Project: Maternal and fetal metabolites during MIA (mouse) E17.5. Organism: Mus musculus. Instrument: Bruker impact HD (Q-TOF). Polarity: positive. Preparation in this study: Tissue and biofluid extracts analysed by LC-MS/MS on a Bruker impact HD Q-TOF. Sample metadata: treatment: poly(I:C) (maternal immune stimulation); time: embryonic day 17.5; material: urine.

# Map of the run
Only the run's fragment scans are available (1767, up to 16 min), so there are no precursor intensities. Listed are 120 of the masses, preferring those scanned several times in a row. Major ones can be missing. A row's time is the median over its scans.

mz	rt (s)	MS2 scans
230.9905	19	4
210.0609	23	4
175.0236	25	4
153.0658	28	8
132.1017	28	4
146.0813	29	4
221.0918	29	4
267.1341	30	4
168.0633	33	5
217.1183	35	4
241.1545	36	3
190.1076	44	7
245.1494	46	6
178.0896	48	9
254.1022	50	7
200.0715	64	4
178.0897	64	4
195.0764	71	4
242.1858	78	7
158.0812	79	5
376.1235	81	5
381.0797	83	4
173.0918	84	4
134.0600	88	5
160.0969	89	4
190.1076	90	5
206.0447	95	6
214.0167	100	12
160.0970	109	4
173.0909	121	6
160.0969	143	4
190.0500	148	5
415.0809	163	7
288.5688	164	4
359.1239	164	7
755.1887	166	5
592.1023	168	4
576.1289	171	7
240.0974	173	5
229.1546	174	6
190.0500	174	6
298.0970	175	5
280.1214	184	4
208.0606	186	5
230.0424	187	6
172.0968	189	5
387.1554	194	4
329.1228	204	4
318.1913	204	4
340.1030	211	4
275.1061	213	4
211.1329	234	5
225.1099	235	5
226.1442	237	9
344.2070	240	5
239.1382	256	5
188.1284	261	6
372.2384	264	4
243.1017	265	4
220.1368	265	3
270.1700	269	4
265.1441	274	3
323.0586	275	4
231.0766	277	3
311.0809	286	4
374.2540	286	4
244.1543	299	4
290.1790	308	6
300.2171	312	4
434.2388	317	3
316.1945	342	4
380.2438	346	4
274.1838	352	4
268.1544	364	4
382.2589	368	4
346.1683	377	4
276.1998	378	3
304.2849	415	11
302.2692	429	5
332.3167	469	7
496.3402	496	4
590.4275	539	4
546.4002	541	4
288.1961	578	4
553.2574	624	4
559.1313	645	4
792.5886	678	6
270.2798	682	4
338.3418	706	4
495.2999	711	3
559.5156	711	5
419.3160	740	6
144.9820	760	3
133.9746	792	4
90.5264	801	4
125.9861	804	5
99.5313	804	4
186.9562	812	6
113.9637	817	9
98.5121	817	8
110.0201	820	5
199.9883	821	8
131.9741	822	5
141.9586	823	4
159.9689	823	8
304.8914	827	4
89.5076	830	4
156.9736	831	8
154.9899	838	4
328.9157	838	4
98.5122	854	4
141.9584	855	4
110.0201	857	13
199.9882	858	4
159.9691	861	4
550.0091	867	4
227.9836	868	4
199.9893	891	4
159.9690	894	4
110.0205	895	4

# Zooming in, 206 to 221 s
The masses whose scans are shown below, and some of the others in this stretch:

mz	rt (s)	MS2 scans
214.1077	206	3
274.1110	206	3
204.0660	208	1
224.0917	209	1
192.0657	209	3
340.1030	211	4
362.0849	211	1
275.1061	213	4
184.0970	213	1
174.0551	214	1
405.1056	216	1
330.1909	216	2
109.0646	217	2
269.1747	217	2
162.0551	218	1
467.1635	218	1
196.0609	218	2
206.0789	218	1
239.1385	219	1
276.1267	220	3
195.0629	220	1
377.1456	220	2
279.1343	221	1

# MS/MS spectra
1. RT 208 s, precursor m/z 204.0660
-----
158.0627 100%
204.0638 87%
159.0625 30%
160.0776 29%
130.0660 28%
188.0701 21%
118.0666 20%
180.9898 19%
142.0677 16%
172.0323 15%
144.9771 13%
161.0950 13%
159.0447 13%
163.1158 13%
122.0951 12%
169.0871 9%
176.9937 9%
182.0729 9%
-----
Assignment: Ion formula probably C11H10NO3+. This ion alone may not settle the call.

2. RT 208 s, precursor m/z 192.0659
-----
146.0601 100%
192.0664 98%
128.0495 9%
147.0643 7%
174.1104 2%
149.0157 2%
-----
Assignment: Ion C10H10NO3+, likely [M+H]+ of C10H9NO3; structure open. (p = 0.99).
Annotated peaks:
- 128.0495: C9H6N+ (loss of CH2O2 + H2O)
- 146.0601: C9H8NO+ (loss of CH2O2)
- 192.0664: C10H10NO3+ precursor
Ranked candidates for C10H9NO3 [M+H]+:
- (2-oxo-2,3-dihydro-1H-indol-3-yl)acetic acid, O=C(O)CC1C(O)=Nc2ccccc21, p=22%
- 3-oxo-2,4-dihydro-1H-quinoline-2-carboxylic acid, O=C(O)C1Nc2ccccc2CC1=O, p=6%
- 2-oxo-1,2,3,4-tetrahydroquinoline-4-carboxylic acid, O=C(O)C1CC(O)=Nc2ccccc21, p=3%
- 5-hydroxyindole-3-acetic acid, O=C(O)Cc1c[nH]c2ccc(O)cc12, p=3%
- other, p=66%

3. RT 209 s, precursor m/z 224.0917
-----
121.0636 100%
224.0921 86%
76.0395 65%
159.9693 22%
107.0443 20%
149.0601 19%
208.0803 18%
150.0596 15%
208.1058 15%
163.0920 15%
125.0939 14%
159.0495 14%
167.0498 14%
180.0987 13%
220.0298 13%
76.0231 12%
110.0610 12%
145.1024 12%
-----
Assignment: The ion is C11H14NO4+.

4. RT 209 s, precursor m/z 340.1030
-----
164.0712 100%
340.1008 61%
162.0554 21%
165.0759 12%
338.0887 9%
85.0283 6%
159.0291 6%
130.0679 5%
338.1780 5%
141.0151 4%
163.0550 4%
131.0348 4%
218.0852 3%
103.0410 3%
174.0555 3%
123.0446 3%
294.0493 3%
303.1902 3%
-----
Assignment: Ion C15H18NO8+, likely [M+H]+ of C15H17NO8; structure open. (p = 0.92).
Annotated peaks:
- 85.0283: C4H5O2+
- 159.0291: C6H7O5+
- 162.0554: C9H8NO2+
- 164.0712: C9H10NO2+
- 340.1008: C15H18NO8+ precursor

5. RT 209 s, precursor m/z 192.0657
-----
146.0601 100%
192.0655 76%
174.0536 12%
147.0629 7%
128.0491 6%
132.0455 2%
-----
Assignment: Tentatively (2-oxo-2,3-dihydro-1H-indol-3-yl)acetic acid, O=C(O)CC1C(O)=Nc2ccccc21 or a related isomer (C10H9NO3, [M+H]+). (p = 0.69). Likely class: Indoles and derivatives.
Annotated peaks:
- 128.0491: C9H6N+ (loss of CH2O2 + H2O)
- 146.0601: C9H8NO+ (loss of CH2O2)
- 174.0536: C10H8NO2+ (loss of H2O)
- 192.0655: C10H10NO3+ precursor
Ranked candidates for C10H9NO3 [M+H]+:
- (2-oxo-2,3-dihydro-1H-indol-3-yl)acetic acid, O=C(O)CC1C(O)=Nc2ccccc21, p=39%
- 4-hydroxy-1,2-dihydroquinoline-2-carboxylic acid, O=C(O)C1C=C(O)c2ccccc2N1, p=3%
- other, p=58%

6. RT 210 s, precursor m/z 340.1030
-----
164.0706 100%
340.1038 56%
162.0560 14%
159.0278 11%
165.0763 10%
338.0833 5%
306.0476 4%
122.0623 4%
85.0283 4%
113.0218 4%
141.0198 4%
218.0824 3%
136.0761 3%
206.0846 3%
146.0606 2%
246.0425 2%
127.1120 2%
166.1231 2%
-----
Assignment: Ion C15H18NO8+, likely [M+H]+ of C15H17NO8; structure open. (p = 0.94). Likely class: Organooxygen compounds.
Annotated peaks:
- 85.0283: C4H5O2+
- 159.0278: C6H7O5+
- 162.0560: C9H8NO2+
- 164.0706: C9H10NO2+
- 340.1038: C15H18NO8+ precursor

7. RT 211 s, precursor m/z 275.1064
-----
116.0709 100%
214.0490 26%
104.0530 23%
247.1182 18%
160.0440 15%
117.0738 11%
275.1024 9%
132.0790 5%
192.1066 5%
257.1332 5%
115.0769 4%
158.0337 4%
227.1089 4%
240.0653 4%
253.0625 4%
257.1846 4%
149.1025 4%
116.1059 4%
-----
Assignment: Candidate ion formulas, none certain: C11H19N2O4S+ 0.14. By mass alone: 116.0709 C5H10NO2+.

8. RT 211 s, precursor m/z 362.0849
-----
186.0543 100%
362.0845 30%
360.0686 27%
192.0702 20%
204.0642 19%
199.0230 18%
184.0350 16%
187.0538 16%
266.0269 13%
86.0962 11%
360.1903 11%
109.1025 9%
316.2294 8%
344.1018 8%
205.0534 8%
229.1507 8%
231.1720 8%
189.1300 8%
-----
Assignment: Appears at about the same time as scan 4, and the two masses fit one molecule, C15H17NO8, as [M+H]+ there and [M+Na]+ here. That would make the ion C15H17NNaO8+.
Annotated peaks:
- 86.0962: C5H12N+
- 109.1025: C8H13+
- 186.0543: C11H8NO2+
- 266.0269: C9H9NNaO7+ (loss of C6H8O)
- 362.0845: C15H17NNaO8+ precursor

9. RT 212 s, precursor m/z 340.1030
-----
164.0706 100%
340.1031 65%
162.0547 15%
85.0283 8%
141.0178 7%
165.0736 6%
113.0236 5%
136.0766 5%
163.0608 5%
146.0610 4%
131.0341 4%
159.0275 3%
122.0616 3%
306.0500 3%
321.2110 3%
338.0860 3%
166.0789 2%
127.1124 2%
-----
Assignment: Ion C15H18NO8+, likely [M+H]+ of C15H17NO8; structure open. (p = 0.72). Likely class: Organooxygen compounds.
Annotated peaks:
- 85.0283: C4H5O2+
- 113.0236: C5H5O3+
- 136.0766: C8H10NO+
- 141.0178: C6H5O4+
- 162.0547: C9H8NO2+
- 164.0706: C9H10NO2+
- 340.1031: C15H18NO8+ precursor
Ranked candidates for C15H17NO8 [M+H]+:
- C=CC(=O)Nc1ccc(OC2OC(C(=O)O)C(O)C(O)C2O)cc1, p=5%
- 6-Hydroxy-5-methoxyindole glucuronide, COc1cc2cc[nH]c2cc1OC1OC(C(=O)O)C(O)C(O)C1O, p=5%
- 5-Hydroxy-6-methoxyindole glucuronide, COc1cc2[nH]ccc2cc1OC1OC(C(=O)O)C(O)C(O)C1O, p=4%
- other, p=86%

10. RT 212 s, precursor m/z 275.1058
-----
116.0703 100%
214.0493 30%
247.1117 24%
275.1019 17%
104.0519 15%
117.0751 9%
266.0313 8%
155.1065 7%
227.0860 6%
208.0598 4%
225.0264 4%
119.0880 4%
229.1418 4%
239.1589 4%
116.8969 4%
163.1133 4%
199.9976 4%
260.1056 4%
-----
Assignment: Neutral losses: CO to 247.1117. By mass alone: 116.0703 C5H10NO2+.

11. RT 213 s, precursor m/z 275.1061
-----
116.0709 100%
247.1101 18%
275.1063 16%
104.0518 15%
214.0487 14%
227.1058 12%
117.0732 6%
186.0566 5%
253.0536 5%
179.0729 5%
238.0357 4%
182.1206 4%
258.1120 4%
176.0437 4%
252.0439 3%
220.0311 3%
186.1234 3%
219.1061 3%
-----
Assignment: Ion formula probably C11H19N2O4S+. (p = 0.58). Likely class: Carboxylic acids and derivatives.
Annotated peaks:
- 104.0518: C4H10NS+
- 116.0709: C5H10NO2+
- 179.0729: C7H15O3S+ (loss of C4H4N2O)
- 247.1101: C10H19N2O3S+ (loss of CO)
- 275.1063: C11H19N2O4S+ precursor

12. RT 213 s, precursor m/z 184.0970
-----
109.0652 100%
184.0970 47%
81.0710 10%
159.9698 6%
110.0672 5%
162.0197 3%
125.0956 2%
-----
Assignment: The ion is C9H14NO3+. (p = 0.99). Likely class: Carboxylic acids and derivatives.
Annotated peaks:
- 81.0710: C6H9+
- 109.0652: C7H9O+ (loss of C2H5NO2)
- 184.0970: C9H14NO3+ precursor

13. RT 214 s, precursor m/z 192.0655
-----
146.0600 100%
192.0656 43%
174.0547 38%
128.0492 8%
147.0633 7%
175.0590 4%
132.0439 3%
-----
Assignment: Tentatively (2-oxo-2,3-dihydro-1H-indol-3-yl)acetic acid, O=C(O)CC1C(O)=Nc2ccccc21 or a related isomer (C10H9NO3, [M+H]+). (p = 0.69). Likely class: Indoles and derivatives.
Annotated peaks:
- 128.0492: C9H6N+ (loss of CH2O2 + H2O)
- 146.0600: C9H8NO+ (loss of CH2O2)
- 174.0547: C10H8NO2+ (loss of H2O)
- 192.0656: C10H10NO3+ precursor
Ranked candidates for C10H9NO3 [M+H]+:
- (2-oxo-2,3-dihydro-1H-indol-3-yl)acetic acid, O=C(O)CC1C(O)=Nc2ccccc21, p=39%
- 4-hydroxy-1,2-dihydroquinoline-2-carboxylic acid, O=C(O)C1C=C(O)c2ccccc2N1, p=3%
- other, p=58%

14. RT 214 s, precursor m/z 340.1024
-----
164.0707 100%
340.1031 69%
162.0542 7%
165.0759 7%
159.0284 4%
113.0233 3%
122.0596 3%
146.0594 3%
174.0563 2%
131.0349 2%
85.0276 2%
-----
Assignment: Ion C15H18NO8+, likely [M+H]+ of C15H17NO8; structure open. (p = 0.97). Likely class: Organooxygen compounds.
Annotated peaks:
- 162.0542: C9H8NO2+
- 164.0707: C9H10NO2+
- 340.1031: C15H18NO8+ precursor
Ranked candidates for C15H17NO8 [M+H]+:
- O=C1CCc2cc(OC3OC(C(=O)O)C(O)C(O)C3O)ccc2N1, p=29%
- C=CC(=O)Nc1ccc(OC2OC(C(=O)O)C(O)C(O)C2O)cc1, p=4%
- 5-Hydroxy-6-methoxyindole glucuronide, COc1cc2[nH]ccc2cc1OC1OC(C(=O)O)C(O)C(O)C1O, p=4%
- other, p=63%

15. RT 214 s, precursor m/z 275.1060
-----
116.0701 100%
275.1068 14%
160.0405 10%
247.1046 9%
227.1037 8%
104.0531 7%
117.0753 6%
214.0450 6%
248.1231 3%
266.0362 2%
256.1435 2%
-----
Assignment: Ion formula probably C11H19N2O4S+. (p = 0.57). Likely class: Carboxylic acids and derivatives.
Annotated peaks:
- 104.0531: C4H10NS+
- 116.0701: C5H10NO2+
- 160.0405: C9H6NO2+
- 227.1037: C10H15N2O4+ (loss of CH4S)
- 275.1068: C11H19N2O4S+ precursor

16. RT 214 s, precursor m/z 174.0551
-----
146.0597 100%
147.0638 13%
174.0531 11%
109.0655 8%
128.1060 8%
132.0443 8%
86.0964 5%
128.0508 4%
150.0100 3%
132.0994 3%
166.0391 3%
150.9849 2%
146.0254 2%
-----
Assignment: The ion is C10H8NO2+. This ion alone may not settle the call. (p = 0.91).
Annotated peaks:
- 128.0508: C9H6N+ (loss of CH2O2)
- 132.0443: C8H6NO+ (loss of C2H2O)
- 146.0597: C9H8NO+ (loss of CO)
- 174.0531: C10H8NO2+ precursor

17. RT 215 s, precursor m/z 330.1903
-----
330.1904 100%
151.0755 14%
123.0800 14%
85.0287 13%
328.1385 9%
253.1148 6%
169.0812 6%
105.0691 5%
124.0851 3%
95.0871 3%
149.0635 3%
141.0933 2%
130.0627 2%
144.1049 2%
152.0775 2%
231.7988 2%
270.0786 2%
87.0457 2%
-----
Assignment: Ion formula probably C16H28NO6+.

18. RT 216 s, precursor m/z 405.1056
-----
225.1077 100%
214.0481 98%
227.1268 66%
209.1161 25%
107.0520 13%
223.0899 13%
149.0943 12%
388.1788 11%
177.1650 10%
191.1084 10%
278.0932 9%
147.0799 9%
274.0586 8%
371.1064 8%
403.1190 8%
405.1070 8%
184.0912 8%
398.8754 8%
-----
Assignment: The ion is C20H18N2NaO6+. This ion alone may not settle the call. Much of the strong signal is not assigned to this ion.

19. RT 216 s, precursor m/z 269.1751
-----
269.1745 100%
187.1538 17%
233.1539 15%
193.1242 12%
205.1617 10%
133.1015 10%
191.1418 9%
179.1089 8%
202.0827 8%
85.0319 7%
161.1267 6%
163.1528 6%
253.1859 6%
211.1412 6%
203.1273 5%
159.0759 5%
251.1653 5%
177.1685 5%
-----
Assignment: The ion is C15H25O4+.

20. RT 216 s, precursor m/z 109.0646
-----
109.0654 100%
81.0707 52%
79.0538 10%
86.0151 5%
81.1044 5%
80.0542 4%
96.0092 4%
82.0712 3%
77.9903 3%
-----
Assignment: The ion is C7H9O+. This scan alone may not settle the call. (p = 0.91).
Annotated peaks:
- 79.0538: C6H7+ (loss of CH2O)
- 81.0707: C6H9+ (loss of CO)
- 109.0654: C7H9O+ precursor

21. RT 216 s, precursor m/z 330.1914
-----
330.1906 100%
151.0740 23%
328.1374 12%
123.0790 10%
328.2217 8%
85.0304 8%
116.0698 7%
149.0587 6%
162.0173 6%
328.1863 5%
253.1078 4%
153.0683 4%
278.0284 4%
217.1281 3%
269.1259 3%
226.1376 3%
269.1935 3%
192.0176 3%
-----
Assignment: Ion formula probably C16H28NO6+. This scan alone may not settle the call.

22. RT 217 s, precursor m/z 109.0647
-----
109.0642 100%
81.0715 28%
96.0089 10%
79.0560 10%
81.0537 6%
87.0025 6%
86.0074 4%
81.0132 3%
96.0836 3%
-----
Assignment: The ion is C7H9O+. This scan alone may not settle the call.

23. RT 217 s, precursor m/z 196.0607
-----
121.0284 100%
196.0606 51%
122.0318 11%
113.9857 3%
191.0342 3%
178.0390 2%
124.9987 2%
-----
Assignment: The ion is C9H10NO4+. This scan alone may not settle the call. (p = 0.98).
Annotated peaks:
- 121.0284: C7H5O2+ (loss of C2H5NO2)
- 196.0606: C9H10NO4+ precursor

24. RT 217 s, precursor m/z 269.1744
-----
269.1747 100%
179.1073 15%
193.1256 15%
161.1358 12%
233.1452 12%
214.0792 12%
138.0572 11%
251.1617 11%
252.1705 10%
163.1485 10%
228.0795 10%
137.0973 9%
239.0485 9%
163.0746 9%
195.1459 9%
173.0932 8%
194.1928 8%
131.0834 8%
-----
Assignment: Ion formula probably C15H25O4+.

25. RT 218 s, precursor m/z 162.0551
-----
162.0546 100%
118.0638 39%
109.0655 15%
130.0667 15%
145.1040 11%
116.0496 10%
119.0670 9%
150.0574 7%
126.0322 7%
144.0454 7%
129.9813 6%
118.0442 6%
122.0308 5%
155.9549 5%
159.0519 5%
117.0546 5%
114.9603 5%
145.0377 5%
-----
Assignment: Ion C9H8NO2+, likely [M+H]+ of C9H7NO2; structure open.

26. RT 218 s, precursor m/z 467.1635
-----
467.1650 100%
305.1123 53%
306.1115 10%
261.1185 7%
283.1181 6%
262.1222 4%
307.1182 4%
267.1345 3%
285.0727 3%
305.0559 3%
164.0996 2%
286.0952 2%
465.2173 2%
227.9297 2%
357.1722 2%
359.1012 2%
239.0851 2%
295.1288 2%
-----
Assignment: Candidate ion formulas, none certain: C25H27N2O5S+ 0.14. Neutral losses: C6H10O5 to 305.1123.

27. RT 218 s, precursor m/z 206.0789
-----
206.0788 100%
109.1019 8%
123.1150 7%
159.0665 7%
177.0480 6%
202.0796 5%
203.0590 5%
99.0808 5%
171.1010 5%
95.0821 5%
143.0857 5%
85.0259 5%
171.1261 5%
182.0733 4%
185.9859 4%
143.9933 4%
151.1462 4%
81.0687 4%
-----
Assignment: Ion formula probably C9H13NNaO3+.

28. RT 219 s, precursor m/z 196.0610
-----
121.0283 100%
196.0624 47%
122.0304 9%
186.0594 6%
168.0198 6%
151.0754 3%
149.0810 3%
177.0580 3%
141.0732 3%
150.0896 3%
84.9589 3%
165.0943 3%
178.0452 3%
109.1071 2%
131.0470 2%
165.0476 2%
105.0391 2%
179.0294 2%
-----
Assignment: The ion is C9H10NO4+. This scan alone may not settle the call. (p = 0.96).
Annotated peaks:
- 121.0283: C7H5O2+ (loss of C2H5NO2)
- 196.0624: C9H10NO4+ precursor

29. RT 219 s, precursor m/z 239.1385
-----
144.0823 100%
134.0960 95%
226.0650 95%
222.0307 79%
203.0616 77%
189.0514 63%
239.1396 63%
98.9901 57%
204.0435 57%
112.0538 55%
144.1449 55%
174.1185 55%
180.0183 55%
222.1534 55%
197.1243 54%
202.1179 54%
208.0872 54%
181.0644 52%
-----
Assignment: Ion formula probably C12H19N2O3+. This scan alone may not settle the call.

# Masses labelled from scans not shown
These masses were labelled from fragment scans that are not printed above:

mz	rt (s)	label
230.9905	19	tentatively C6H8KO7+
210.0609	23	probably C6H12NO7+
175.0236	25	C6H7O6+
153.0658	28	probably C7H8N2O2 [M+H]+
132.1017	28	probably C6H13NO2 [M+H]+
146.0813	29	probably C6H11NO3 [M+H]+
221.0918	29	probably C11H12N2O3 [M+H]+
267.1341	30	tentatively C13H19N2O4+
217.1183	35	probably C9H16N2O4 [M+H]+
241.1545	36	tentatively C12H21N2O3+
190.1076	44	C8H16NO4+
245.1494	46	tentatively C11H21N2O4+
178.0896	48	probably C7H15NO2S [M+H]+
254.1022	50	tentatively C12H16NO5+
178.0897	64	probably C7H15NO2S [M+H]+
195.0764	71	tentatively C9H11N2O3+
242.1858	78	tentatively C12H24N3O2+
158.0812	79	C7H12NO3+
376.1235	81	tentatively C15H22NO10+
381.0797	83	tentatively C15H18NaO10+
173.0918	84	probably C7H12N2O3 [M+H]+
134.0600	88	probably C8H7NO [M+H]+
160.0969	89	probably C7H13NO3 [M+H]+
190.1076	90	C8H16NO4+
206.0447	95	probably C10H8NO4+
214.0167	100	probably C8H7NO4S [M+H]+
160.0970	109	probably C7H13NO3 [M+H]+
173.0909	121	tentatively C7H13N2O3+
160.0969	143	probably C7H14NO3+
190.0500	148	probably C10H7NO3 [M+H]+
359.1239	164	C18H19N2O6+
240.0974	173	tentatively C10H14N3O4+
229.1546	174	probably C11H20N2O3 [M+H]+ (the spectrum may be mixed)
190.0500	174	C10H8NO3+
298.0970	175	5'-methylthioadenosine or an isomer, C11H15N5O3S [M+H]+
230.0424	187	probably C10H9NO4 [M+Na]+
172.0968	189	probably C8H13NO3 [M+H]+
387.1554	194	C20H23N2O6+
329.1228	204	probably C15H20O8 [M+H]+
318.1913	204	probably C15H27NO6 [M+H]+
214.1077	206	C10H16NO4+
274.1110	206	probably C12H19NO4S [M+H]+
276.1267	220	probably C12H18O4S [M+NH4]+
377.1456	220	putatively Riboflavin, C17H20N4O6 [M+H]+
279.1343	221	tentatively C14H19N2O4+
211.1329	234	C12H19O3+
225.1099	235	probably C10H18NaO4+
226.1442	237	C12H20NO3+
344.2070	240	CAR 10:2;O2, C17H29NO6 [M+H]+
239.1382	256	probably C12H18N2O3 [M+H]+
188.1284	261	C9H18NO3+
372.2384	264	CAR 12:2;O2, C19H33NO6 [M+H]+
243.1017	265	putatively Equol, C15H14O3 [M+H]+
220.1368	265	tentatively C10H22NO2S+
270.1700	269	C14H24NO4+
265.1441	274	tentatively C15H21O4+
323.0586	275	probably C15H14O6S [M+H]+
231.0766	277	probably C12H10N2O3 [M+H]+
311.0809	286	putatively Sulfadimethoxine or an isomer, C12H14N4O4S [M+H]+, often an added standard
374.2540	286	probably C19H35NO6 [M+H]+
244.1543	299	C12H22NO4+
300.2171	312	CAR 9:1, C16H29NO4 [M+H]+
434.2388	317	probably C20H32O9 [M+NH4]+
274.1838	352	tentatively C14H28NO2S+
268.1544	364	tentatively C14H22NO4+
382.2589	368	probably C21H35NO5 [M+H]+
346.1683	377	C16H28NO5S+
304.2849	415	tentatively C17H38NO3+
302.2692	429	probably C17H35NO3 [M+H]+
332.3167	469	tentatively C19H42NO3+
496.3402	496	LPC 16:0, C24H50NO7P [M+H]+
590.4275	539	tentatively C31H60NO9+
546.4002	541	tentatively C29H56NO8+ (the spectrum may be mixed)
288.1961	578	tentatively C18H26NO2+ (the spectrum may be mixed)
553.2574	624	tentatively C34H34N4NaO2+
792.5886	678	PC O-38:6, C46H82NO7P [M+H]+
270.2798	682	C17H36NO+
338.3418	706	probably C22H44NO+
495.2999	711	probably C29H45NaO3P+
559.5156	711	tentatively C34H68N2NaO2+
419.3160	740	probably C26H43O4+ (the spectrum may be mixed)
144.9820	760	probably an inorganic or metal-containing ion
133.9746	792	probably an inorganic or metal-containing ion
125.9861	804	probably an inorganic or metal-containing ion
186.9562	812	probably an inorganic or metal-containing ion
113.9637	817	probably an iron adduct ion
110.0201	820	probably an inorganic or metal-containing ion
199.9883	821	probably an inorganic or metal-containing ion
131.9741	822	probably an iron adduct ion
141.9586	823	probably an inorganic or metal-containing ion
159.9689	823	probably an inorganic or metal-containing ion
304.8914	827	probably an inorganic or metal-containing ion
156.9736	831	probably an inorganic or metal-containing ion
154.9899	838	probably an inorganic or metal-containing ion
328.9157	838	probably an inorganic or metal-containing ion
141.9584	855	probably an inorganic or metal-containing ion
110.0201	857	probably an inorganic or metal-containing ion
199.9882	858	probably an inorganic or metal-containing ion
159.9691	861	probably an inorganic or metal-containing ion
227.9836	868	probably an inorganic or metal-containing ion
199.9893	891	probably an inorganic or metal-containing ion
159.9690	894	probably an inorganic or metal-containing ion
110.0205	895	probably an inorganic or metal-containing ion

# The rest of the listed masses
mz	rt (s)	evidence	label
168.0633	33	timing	probably [M+Na]+ of the molecule that gives 146.0813 (C6H11NO3)
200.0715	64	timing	probably [M+Na]+ of the molecule that gives 178.0897 (C7H15NO2S)
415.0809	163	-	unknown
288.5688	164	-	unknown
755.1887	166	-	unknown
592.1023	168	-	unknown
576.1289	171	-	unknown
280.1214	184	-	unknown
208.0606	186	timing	probably [M+H]+ of the molecule that gives 230.0424 (C10H9NO4)
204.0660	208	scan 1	tentatively C11H10NO3+
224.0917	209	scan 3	probably C11H14NO4+
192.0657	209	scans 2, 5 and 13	tentatively (2-oxo-2,3-dihydro-1H-indol-3-yl)acetic acid or an isomer, C10H9NO3 [M+H]+
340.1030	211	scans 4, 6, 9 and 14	probably C15H17NO8 [M+H]+
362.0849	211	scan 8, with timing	probably [M+Na]+ of the molecule that gives 340.1030 (C15H17NO8)
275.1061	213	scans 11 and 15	tentatively C11H19N2O4S+
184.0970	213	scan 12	C9H14NO3+
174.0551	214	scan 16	probably C10H8NO2+
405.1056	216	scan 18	probably C20H18N2NaO6+ (the spectrum may be mixed)
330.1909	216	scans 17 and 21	tentatively C16H28NO6+
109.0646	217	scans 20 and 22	probably C7H9O+
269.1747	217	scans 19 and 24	probably C15H25O4+
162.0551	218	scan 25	probably C9H7NO2 [M+H]+
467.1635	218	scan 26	unknown
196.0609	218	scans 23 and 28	probably C9H10NO4+
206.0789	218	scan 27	tentatively C9H13NNaO3+
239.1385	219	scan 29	tentatively C12H19N2O3+
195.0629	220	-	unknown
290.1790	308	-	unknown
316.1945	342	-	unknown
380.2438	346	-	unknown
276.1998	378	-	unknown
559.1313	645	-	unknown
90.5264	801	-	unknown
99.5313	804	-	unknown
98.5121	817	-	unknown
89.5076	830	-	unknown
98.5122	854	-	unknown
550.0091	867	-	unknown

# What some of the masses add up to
- At 29 s, 2 masses probably come from one molecule, C6H11NO3: 146.0813 [M+H]+ and 168.0633 [M+Na]+.
- At 64 s, 2 masses probably come from one molecule, C7H15NO2S: 178.0897 [M+H]+ and 200.0715 [M+Na]+.
- At 187 s, 2 masses probably come from one molecule, C10H9NO4: 230.0424 [M+Na]+ and 208.0606 [M+H]+.
- At 211 s, 2 masses probably come from one molecule, C15H17NO8: 340.1030 [M+H]+ and 362.0849 [M+Na]+.